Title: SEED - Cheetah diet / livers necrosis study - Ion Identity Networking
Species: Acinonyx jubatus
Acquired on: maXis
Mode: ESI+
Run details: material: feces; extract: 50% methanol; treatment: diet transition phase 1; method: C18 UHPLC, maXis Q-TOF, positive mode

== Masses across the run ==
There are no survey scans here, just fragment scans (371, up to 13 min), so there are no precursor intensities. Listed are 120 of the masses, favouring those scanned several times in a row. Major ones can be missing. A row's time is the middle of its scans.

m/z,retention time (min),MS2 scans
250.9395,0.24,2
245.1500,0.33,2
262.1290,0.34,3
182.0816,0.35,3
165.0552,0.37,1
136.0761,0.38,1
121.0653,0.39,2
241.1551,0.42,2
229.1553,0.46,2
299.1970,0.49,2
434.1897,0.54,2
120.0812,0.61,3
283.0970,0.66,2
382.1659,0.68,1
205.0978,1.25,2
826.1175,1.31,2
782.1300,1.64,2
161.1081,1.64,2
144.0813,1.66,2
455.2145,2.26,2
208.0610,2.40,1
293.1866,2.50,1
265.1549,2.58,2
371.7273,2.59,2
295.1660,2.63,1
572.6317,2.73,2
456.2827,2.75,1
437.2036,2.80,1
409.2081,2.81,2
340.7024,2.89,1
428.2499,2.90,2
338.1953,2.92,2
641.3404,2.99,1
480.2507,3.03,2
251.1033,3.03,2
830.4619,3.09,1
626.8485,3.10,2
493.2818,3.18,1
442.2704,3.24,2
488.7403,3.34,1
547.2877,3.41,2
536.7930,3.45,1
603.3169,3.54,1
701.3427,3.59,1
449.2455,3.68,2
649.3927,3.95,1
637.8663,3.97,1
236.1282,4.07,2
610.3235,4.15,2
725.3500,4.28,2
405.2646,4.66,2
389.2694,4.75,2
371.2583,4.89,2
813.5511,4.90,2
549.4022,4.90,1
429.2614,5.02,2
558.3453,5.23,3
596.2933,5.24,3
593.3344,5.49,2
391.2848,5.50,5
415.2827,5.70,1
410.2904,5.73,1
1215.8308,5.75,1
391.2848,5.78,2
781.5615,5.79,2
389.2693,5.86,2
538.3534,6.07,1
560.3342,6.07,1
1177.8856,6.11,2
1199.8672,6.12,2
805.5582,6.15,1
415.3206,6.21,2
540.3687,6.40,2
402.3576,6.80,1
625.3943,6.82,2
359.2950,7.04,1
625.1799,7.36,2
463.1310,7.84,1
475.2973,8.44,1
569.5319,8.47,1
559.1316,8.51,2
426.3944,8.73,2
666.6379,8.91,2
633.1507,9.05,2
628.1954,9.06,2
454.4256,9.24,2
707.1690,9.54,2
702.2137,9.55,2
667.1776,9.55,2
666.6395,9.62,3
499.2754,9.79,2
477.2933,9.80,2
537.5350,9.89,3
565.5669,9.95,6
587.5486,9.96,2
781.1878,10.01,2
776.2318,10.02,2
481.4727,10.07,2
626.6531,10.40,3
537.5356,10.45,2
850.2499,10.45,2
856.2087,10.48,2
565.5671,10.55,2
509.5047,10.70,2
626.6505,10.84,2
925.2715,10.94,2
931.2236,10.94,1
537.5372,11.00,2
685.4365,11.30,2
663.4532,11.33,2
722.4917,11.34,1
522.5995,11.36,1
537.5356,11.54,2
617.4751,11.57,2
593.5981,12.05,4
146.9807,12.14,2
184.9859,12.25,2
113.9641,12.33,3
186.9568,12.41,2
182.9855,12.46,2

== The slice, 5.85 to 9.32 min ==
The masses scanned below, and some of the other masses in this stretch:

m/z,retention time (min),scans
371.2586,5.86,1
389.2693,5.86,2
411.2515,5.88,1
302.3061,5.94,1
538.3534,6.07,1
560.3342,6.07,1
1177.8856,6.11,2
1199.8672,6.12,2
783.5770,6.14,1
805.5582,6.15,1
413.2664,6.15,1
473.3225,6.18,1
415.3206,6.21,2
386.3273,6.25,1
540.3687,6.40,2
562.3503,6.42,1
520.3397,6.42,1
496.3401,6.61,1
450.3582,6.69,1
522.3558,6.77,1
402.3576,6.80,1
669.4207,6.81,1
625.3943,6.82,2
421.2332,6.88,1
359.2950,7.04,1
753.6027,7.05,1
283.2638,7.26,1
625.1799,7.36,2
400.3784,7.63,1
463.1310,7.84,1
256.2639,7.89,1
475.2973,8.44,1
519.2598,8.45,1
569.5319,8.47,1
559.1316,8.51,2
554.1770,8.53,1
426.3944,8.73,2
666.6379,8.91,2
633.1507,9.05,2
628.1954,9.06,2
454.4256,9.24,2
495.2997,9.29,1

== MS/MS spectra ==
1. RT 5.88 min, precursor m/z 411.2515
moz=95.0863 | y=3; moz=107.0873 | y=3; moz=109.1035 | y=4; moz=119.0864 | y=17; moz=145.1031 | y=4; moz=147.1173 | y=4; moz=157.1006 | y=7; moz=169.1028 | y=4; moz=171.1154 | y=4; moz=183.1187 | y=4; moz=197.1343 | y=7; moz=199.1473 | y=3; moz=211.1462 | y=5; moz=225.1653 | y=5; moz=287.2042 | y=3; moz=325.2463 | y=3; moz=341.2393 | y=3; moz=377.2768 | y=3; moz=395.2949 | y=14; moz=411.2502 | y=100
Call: C24H36NaO4+; most likely C24H36O4 as [M+Na]+. No structure assigned.

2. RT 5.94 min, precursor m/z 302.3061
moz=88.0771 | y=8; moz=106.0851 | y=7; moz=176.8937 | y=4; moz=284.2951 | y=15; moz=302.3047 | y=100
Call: Ion formula C18H40NO2+; adduct and structure open. A better scan would help confirm this.

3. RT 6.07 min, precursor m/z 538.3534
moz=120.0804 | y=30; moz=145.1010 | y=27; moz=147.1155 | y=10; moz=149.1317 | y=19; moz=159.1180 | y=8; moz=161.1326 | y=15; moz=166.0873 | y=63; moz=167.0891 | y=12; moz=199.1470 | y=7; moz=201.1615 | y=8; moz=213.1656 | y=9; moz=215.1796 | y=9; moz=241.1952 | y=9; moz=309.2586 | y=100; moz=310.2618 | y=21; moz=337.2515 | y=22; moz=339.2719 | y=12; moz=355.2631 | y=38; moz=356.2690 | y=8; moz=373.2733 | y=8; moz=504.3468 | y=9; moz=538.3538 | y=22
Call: C33H48NO5+; most likely C33H47NO5 as [M+H]+. No structure assigned. Estimated probability 0.89. Likely class: Steroids and steroid derivatives.
Peak formulas, by exact mass:
- 120.0804 = C8H10N+
- 145.1010 = C11H13+
- 159.1180 = C12H15+
- 161.1326 = C12H17+
- 166.0873 = C9H12NO2+
- 215.1796 = C16H23+
- 241.1952 = C18H25+
- 309.2586 = C23H33+
- 355.2631 = C24H35O2+
- 538.3538 = C33H48NO5+ precursor
Structure candidates for C33H47NO5 [M+H]+, most likely first:
- CC(CCC(=O)NC(Cc1ccccc1)C(=O)O)C1CCC2C3CCC4CC(O)CCC4(C)C3CC(=O)C12C (in silico) 0.18
- something else 0.82

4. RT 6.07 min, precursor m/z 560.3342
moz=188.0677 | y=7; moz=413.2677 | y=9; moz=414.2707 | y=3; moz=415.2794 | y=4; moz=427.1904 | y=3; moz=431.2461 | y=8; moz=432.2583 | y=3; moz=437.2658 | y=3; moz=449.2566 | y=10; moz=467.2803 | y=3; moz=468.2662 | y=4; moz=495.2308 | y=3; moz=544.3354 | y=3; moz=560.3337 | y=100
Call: Appears at about the same time as scan 3, and together they fit one molecule, C33H47NO5, as [M+H]+ there and [M+Na]+ here. So this ion is probably C33H47NNaO5+.
Peak formulas, by exact mass:
- 413.2677 = C24H38NaO4+
- 431.2461 = C26H34NNaO3+•
- 467.2803 = C29H39O5+
- 560.3337 = C33H47NNaO5+ precursor

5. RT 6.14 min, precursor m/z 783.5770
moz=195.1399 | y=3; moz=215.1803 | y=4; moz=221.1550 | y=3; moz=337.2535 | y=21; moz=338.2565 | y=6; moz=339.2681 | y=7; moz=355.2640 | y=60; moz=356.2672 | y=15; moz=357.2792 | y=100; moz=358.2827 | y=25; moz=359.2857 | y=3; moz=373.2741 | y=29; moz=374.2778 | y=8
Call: [M+H]+ of C48H78O8; a weak lead is CC(CCC(=O)O)C1CCC2C3C(O)CC4CC(OC(=O)CCC(C)C5CCC6C7C(O)CC8CC(O)CCC8(C)C7CC(O)C56C)CCC4(C)C3CCC12C or something close to it. Estimated probability 0.52.
Peak formulas, by exact mass:
- 215.1803 = C16H23+
- 337.2535 = C24H33O+
- 339.2681 = C24H35O+
- 355.2640 = C24H35O2+
- 357.2792 = C24H37O2+
- 373.2741 = C24H37O3+
Structure candidates for C48H78O8 [M+H]+, most likely first:
- CC(CCC(=O)O)C1CCC2C3C(O)CC4CC(OC(=O)CCC(C)C5CCC6C7C(O)CC8CC(O)CCC8(C)C7CC(O)C56C)CCC4(C)C3CCC12C 0.38
- CC(CCC(=O)OC1CCC2(C)C(C1)CC(O)C1C2CC(O)C2(C)C(C(C)CCC(=O)O)CCC12)C1CCC2C3CCC4CC(O)CCC4(C)C3CC(O)C12C 0.10
- CC(CCC(=O)OC1CCC2(C)C(C1)CC(O)C1C2CC(O)C2(C)C(C(C)CCC(=O)O)CCC12)C1CCC2C3C(O)CC4CC(O)CCC4(C)C3CCC12C 0.07
- something else 0.45

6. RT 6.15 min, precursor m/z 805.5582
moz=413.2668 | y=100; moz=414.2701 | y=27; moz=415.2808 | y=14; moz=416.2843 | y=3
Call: Comes out with scan 5, and the two masses fit one molecule, C48H78O8, as [M+H]+ there and [M+Na]+ here. [M+Na]+ of C48H78O8; a weak lead is CC(CCC(=O)O)C1CCC2C3C(O)CC4CC(OC(=O)CCC(C)C5CCC6C7C(O)CC8CC(O)CCC8(C)C7CC(O)C56C)CCC4(C)C3CCC12C or something close to it. Another ion of the same compound would help confirm this. Estimated probability 0.51.
Peak formulas, by exact mass:
- 413.2668 = C24H38NaO4+

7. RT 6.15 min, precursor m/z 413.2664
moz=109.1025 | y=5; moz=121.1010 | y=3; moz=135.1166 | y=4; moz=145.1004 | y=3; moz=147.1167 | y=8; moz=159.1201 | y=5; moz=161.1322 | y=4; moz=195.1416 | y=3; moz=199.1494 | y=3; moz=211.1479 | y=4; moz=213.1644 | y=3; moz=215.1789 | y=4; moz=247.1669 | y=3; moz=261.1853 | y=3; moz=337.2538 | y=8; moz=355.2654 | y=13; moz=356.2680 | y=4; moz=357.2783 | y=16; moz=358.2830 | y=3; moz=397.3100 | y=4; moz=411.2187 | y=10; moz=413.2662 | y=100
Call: C24H38NaO4+; most likely C24H38O4 as [M+Na]+. No structure assigned. Estimated probability 0.92. Likely class: Steroids and steroid derivatives.
Peak formulas, by exact mass:
- 109.1025 = C8H13+
- 121.1010 = C9H13+
- 135.1166 = C10H15+
- 147.1167 = C11H15+
- 161.1322 = C12H17+
- 199.1494 = C15H19+
- 211.1479 = C16H19+
- 213.1644 = C16H21+
- 247.1669 = C14H24NaO2+
- 261.1853 = C17H25O2+
- 337.2538 = C24H33O+
- 355.2654 = C24H35O2+
- 357.2783 = C22H38NaO2+
- 413.2662 = C24H38NaO4+ precursor

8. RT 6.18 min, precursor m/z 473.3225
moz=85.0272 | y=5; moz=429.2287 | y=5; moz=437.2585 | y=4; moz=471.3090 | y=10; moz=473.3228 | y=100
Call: Tentative composition C27H46NaO5+. A better scan would help confirm this.

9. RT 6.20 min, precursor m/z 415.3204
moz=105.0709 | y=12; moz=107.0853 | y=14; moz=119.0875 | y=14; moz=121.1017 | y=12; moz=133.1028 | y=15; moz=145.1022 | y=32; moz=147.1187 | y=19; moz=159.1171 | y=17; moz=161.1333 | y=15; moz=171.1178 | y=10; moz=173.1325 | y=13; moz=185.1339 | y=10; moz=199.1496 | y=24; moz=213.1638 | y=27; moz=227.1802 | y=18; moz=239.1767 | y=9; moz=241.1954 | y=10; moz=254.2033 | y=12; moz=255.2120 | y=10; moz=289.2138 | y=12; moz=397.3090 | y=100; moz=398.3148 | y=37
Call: Ion formula C27H43O3+; adduct and structure open. Estimated probability 1.00. Likely class: Steroids and steroid derivatives.
Peak formulas, by exact mass:
- 105.0709 = C8H9+
- 107.0853 = C8H11+
- 121.1017 = C9H13+
- 145.1022 = C11H13+
- 159.1171 = C12H15+
- 161.1333 = C12H17+
- 171.1178 = C13H15+
- 173.1325 = C13H17+
- 185.1339 = C14H17+
- 199.1496 = C15H19+
- 213.1638 = C16H21+
- 227.1802 = C17H23+
- 241.1954 = C18H25+
- 254.2033 = C19H26+•
- 255.2120 = C19H27+

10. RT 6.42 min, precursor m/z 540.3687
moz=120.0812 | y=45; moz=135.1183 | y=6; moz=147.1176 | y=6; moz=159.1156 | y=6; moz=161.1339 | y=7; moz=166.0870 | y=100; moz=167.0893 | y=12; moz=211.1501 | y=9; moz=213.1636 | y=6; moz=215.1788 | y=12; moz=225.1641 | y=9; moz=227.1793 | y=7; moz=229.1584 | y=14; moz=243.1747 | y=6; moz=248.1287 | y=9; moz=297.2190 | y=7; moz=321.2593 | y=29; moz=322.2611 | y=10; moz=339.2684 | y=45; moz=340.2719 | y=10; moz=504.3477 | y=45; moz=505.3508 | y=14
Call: [M+H]+ of Phe-DCA (C33H49NO5); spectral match. O=C(O)C(Cc1ccccc1)NC(=O)CCC(C)C1CCC2C3CCC4CC(O)CCC4(C)C3CC(O)C12C The spectrum does not separate it from Phenylalanine conjugated chenodeoxycholic acid (CC(CCC(=O)NC(Cc1ccccc1)C(=O)O)C1CCC2C3C(O)CC4CC(O)CCC4(C)C3CCC12C).
Peak formulas, by exact mass:
- 120.0812 = C8H10N+
- 147.1176 = C11H15+
- 161.1339 = C12H17+
- 166.0870 = C9H12NO2+
- 213.1636 = C16H21+
- 225.1641 = C17H21+
- 227.1793 = C17H23+
- 243.1747 = C17H23O+
- 248.1287 = C14H18NO3+
- 321.2593 = C24H33+
- 339.2684 = C24H35O+
- 504.3477 = C33H46NO3+

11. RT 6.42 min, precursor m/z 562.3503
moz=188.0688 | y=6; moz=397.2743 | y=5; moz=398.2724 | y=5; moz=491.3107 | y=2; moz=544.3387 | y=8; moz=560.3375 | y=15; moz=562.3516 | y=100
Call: Elutes with scan 10, and the two masses fit one molecule, C33H49NO5, as [M+H]+ there and [M+Na]+ here. So this ion is probably C33H49NNaO5+.

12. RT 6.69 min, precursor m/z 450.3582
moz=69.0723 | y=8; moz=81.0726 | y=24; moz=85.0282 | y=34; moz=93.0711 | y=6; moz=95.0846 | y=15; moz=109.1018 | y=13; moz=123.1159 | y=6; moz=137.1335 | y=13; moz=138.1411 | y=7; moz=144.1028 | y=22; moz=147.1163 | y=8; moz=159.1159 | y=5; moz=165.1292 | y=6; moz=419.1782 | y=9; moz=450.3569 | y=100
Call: Ion formula C27H48NO4+; adduct and structure open. A better scan would help confirm this. Estimated probability 0.97.
Peak formulas, by exact mass:
- 85.0282 = C4H5O2+
- 93.0711 = C7H9+
- 109.1018 = C8H13+
- 137.1335 = C10H17+
- 144.1028 = C7H14NO2+
- 147.1163 = C11H15+
- 450.3569 = C27H48NO4+ precursor

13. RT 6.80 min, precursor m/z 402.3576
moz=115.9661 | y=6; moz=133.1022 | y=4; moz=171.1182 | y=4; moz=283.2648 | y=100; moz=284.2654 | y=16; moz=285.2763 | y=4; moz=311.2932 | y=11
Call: [M]+ of C23H48NO4; a weak lead is 2-hexadecanoyloxyethyl-bis(2-hydroxyethyl)-methylazanium, CCCCCCCCCCCCCCCC(=O)OCC[N+](C)(CCO)CCO or something close to it. Estimated probability 0.69.
Peak formulas, by exact mass:
- 133.1022 = C10H13+
- 283.2648 = C18H35O2+

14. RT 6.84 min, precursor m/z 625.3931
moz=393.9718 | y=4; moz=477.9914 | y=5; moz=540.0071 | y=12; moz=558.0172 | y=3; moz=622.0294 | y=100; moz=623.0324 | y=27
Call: Tentative composition C34H57O10+. This spectrum alone may not be enough to confirm it. Much of the strong signal is not assigned to this ion.

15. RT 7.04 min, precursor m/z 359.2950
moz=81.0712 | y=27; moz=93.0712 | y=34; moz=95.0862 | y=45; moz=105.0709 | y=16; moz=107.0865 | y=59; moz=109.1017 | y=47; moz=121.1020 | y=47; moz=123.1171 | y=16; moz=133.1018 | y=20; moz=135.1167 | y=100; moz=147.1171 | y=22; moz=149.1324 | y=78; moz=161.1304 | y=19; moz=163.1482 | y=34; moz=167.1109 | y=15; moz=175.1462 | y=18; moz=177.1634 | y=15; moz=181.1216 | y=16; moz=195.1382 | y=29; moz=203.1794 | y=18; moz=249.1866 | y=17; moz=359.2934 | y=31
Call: [M+H-H2O]+ of C24H40O3; best candidate, uncertain: Lithocholic acid, CC(CCC(=O)O)C1CCC2C3CCC4CC(O)CCC4(C)C3CCC12C. Estimated probability 0.60. Likely class: Steroids and steroid derivatives.
Peak formulas, by exact mass:
- 95.0862 = C7H11+
- 105.0709 = C8H9+
- 107.0865 = C8H11+
- 109.1017 = C8H13+
- 121.1020 = C9H13+
- 123.1171 = C9H15+
- 133.1018 = C10H13+
- 135.1167 = C10H15+
- 147.1171 = C11H15+
- 149.1324 = C11H17+
- 163.1482 = C12H19+
- 177.1634 = C13H21+
- 195.1382 = C12H19O2+
- 203.1794 = C15H23+
- 249.1866 = C16H25O2+
- 359.2934 = C24H39O2+ precursor
Structure candidates for C24H40O3 [M+H-H2O]+, most likely first:
- Lithocholic acid, CC(CCC(=O)O)C1CCC2C3CCC4CC(O)CCC4(C)C3CCC12C 0.60
- CC(CCC(=O)O)C1CCC2C3CCC4CCCC(O)C4(C)C3CCC12C 0.04
- 7alpha-Hydroxy-5beta-cholan-24-oic Acid, CC(CCC(=O)O)C1CCC2C3C(O)CC4CCCCC4(C)C3CCC12C 0.03
- something else 0.33

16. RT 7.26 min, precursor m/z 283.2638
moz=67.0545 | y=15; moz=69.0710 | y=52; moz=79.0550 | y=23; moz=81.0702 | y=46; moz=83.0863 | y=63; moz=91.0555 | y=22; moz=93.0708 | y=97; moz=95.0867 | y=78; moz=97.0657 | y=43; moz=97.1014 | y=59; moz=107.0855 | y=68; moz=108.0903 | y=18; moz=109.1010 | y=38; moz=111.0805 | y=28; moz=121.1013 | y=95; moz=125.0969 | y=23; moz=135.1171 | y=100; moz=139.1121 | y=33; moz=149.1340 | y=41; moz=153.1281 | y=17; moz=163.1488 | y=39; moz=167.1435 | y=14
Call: C18H35O2+; most likely C18H34O2 as [M+H]+. No structure assigned. Estimated probability 0.86. Likely class: Fatty Acyls.
Peak formulas, by exact mass:
- 67.0545 = C5H7+
- 69.0710 = C5H9+
- 79.0550 = C6H7+
- 81.0702 = C6H9+
- 83.0863 = C6H11+
- 91.0555 = C7H7+
- 93.0708 = C7H9+
- 95.0867 = C7H11+
- 97.0657 = C6H9O+
- 97.1014 = C7H13+
- 107.0855 = C8H11+
- 109.1010 = C8H13+
- 111.0805 = C7H11O+
- 121.1013 = C9H13+
- 125.0969 = C8H13O+
- 135.1171 = C10H15+
- 139.1121 = C9H15O+
- 149.1340 = C11H17+
- 153.1281 = C10H17O+
- 167.1435 = C11H19O+

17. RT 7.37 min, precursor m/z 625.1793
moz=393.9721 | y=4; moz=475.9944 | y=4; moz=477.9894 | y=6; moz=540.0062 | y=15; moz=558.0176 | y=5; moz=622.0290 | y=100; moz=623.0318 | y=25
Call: Ion formula C28H33O16+; adduct and structure open. Much of the strong signal is not assigned to this ion.

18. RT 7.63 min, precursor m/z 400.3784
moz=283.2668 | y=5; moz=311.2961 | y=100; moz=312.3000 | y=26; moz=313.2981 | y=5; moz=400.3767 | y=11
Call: [M]+ of C24H50NO3; a weak lead is 2-hydroxyethyl-dimethyl-(2-octadecanoyloxyethyl)azanium, CCCCCCCCCCCCCCCCCC(=O)OCC[N+](C)(C)CCO or something close to it. Estimated probability 0.59.
Peak formulas, by exact mass:
- 311.2961 = C20H39O2+
- 400.3767 = C24H50NO3+ precursor

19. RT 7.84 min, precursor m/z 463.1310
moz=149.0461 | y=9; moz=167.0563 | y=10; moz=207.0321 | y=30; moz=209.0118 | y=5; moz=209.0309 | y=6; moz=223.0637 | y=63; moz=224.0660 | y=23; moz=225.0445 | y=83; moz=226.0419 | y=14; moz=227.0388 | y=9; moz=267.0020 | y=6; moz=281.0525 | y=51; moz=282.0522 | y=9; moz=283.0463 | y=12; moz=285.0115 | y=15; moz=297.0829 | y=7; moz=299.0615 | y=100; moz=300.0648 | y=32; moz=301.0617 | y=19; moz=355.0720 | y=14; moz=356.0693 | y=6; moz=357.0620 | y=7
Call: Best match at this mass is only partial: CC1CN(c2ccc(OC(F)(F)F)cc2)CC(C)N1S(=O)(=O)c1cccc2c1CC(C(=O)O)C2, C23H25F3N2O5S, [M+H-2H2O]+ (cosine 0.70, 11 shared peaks). Small ions: 149.0461 C6H5N4O+.

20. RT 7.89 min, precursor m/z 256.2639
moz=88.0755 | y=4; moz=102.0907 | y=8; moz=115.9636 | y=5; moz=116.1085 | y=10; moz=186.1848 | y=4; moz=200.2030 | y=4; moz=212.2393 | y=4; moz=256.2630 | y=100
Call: Ion formula C16H34NO+; adduct and structure open.

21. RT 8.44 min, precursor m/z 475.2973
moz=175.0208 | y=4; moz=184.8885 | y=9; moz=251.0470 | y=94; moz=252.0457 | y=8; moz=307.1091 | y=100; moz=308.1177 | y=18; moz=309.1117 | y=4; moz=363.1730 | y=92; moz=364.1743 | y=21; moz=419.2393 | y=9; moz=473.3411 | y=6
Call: C28H44O4P+; most likely C28H43O4P as [M+H]+. No structure assigned. Estimated probability 0.90. Likely class: Organic phosphoric acids and derivatives.
Peak formulas, by exact mass:
- 251.0470 = C12H12O4P+
- 308.1177 = C16H21O4P+•
- 363.1730 = C20H28O4P+

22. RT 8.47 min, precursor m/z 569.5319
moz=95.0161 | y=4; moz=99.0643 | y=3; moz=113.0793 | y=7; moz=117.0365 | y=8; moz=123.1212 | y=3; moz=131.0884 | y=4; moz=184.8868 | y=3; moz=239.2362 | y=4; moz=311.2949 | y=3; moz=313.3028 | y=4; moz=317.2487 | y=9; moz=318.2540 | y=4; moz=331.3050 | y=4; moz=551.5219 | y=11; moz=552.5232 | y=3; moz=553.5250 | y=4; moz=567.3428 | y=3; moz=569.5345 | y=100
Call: Reads as inorganic or metal-containing ion. A better scan would help confirm this. Estimated probability 0.77.

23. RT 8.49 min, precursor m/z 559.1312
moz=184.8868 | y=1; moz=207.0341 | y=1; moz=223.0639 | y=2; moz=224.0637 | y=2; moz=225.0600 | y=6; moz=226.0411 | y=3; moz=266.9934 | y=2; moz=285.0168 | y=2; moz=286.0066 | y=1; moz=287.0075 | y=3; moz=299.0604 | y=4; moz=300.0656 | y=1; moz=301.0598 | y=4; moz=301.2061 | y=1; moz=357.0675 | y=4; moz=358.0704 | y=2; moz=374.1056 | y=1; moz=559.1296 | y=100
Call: Reads as siloxane background ion. A better scan would help confirm this. Estimated probability 0.93.

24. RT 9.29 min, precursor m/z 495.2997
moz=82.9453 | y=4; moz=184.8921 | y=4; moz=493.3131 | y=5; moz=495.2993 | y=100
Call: Ion formula C29H45NaO3P+; adduct and structure open. Another ion of the same compound would help confirm this.

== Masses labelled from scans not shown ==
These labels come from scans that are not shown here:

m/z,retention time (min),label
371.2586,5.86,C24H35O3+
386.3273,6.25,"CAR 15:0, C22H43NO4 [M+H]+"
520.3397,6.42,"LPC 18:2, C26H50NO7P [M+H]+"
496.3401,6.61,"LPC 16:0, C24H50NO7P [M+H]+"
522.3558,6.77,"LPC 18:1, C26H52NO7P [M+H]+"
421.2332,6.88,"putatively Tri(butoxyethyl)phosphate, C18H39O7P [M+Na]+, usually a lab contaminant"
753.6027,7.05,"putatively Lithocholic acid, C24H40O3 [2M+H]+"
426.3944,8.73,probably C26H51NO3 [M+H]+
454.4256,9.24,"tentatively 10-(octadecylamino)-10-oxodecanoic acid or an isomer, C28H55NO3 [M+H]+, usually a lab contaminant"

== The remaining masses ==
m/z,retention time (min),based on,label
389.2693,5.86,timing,probably [M+H]+ of the molecule that gives 411.2515 (C24H36O4)
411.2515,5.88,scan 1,probably C24H36O4 [M+Na]+
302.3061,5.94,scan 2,probably C18H40NO2+
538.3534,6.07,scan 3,probably C33H47NO5 [M+H]+
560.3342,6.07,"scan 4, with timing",probably [M+Na]+ of the molecule that gives 538.3534 (C33H47NO5)
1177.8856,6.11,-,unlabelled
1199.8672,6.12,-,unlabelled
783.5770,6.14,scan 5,"tentatively CC(CCC(=O)O)C1CCC2C3C(O)CC4CC(OC(=O)CCC(C)C5CCC6C7C(O)CC8CC(O)CCC8(C)C7CC(O)C56C)CCC4(C)C3CCC12C or an isomer, C48H78O8 [M+H]+"
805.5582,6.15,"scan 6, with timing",probably [M+Na]+ of the molecule that gives 783.5770 (C48H78O8)
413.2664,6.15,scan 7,probably C24H38O4 [M+Na]+
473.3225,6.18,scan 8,tentatively C27H46NaO5+
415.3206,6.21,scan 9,C27H43O3+
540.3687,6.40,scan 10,"putatively Phe-DCA or an isomer, C33H49NO5 [M+H]+"
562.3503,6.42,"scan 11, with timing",probably [M+Na]+ of the molecule that gives 540.3687 (putatively Phe-DCA or an isomer)
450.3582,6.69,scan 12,probably C27H48NO4+
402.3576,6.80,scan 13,"tentatively 2-hexadecanoyloxyethyl-bis(2-hydroxyethyl)-methylazanium or an isomer, C23H48NO4 [M]+, usually a lab contaminant"
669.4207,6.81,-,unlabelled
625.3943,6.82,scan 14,tentatively C34H57O10+ (the spectrum may be mixed)
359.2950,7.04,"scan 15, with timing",probably [M+H-H2O]+ of the molecule that gives 753.6027 (putatively Lithocholic acid)
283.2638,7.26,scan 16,probably C18H34O2 [M+H]+
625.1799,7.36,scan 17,probably C28H33O16+ (the spectrum may be mixed)
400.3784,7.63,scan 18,"tentatively 2-hydroxyethyl-dimethyl-(2-octadecanoyloxyethyl)azanium or an isomer, C24H50NO3 [M]+, usually a lab contaminant"
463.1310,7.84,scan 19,unlabelled
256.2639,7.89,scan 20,probably C16H34NO+
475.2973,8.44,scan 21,probably C28H43O4P [M+H]+
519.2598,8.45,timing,probably [M+2Na-H]+ of the molecule that gives 475.2973 (C28H43O4P)
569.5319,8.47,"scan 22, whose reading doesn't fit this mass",unlabelled
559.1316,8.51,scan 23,probably a siloxane background ion
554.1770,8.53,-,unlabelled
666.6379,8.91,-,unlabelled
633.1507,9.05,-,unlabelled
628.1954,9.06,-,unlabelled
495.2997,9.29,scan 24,probably C29H45NaO3P+

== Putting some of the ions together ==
- At 5.88 min, 2 masses probably come from one molecule, C24H36O4: 411.2515 [M+Na]+ and 389.2693 [M+H]+.
- At 6.07 min, 2 masses probably come from one molecule, C33H47NO5: 538.3534 [M+H]+ and 560.3342 [M+Na]+.
- At 6.14 min, 2 masses probably come from one molecule, tentatively CC(CCC(=O)O)C1CCC2C3C(O)CC4CC(OC(=O)CCC(C)C5CCC6C7C(O)CC8CC(O)CCC8(C)C7CC(O)C56C)CCC4(C)C3CCC12C or an isomer (C48H78O8): 783.5770 [M+H]+ and 805.5582 [M+Na]+.
- At 6.40 min, 2 masses probably come from one molecule, putatively Phe-DCA or an isomer (C33H49NO5): 540.3687 [M+H]+ and 562.3503 [M+Na]+.
- At 7.05 min, 2 masses probably come from one molecule, putatively Lithocholic acid (C24H40O3): 753.6027 [2M+H]+ and 359.2950 [M+H-H2O]+.
- At 8.44 min, 2 masses probably come from one molecule, C28H43O4P: 475.2973 [M+H]+ and 519.2598 [M+2Na-H]+.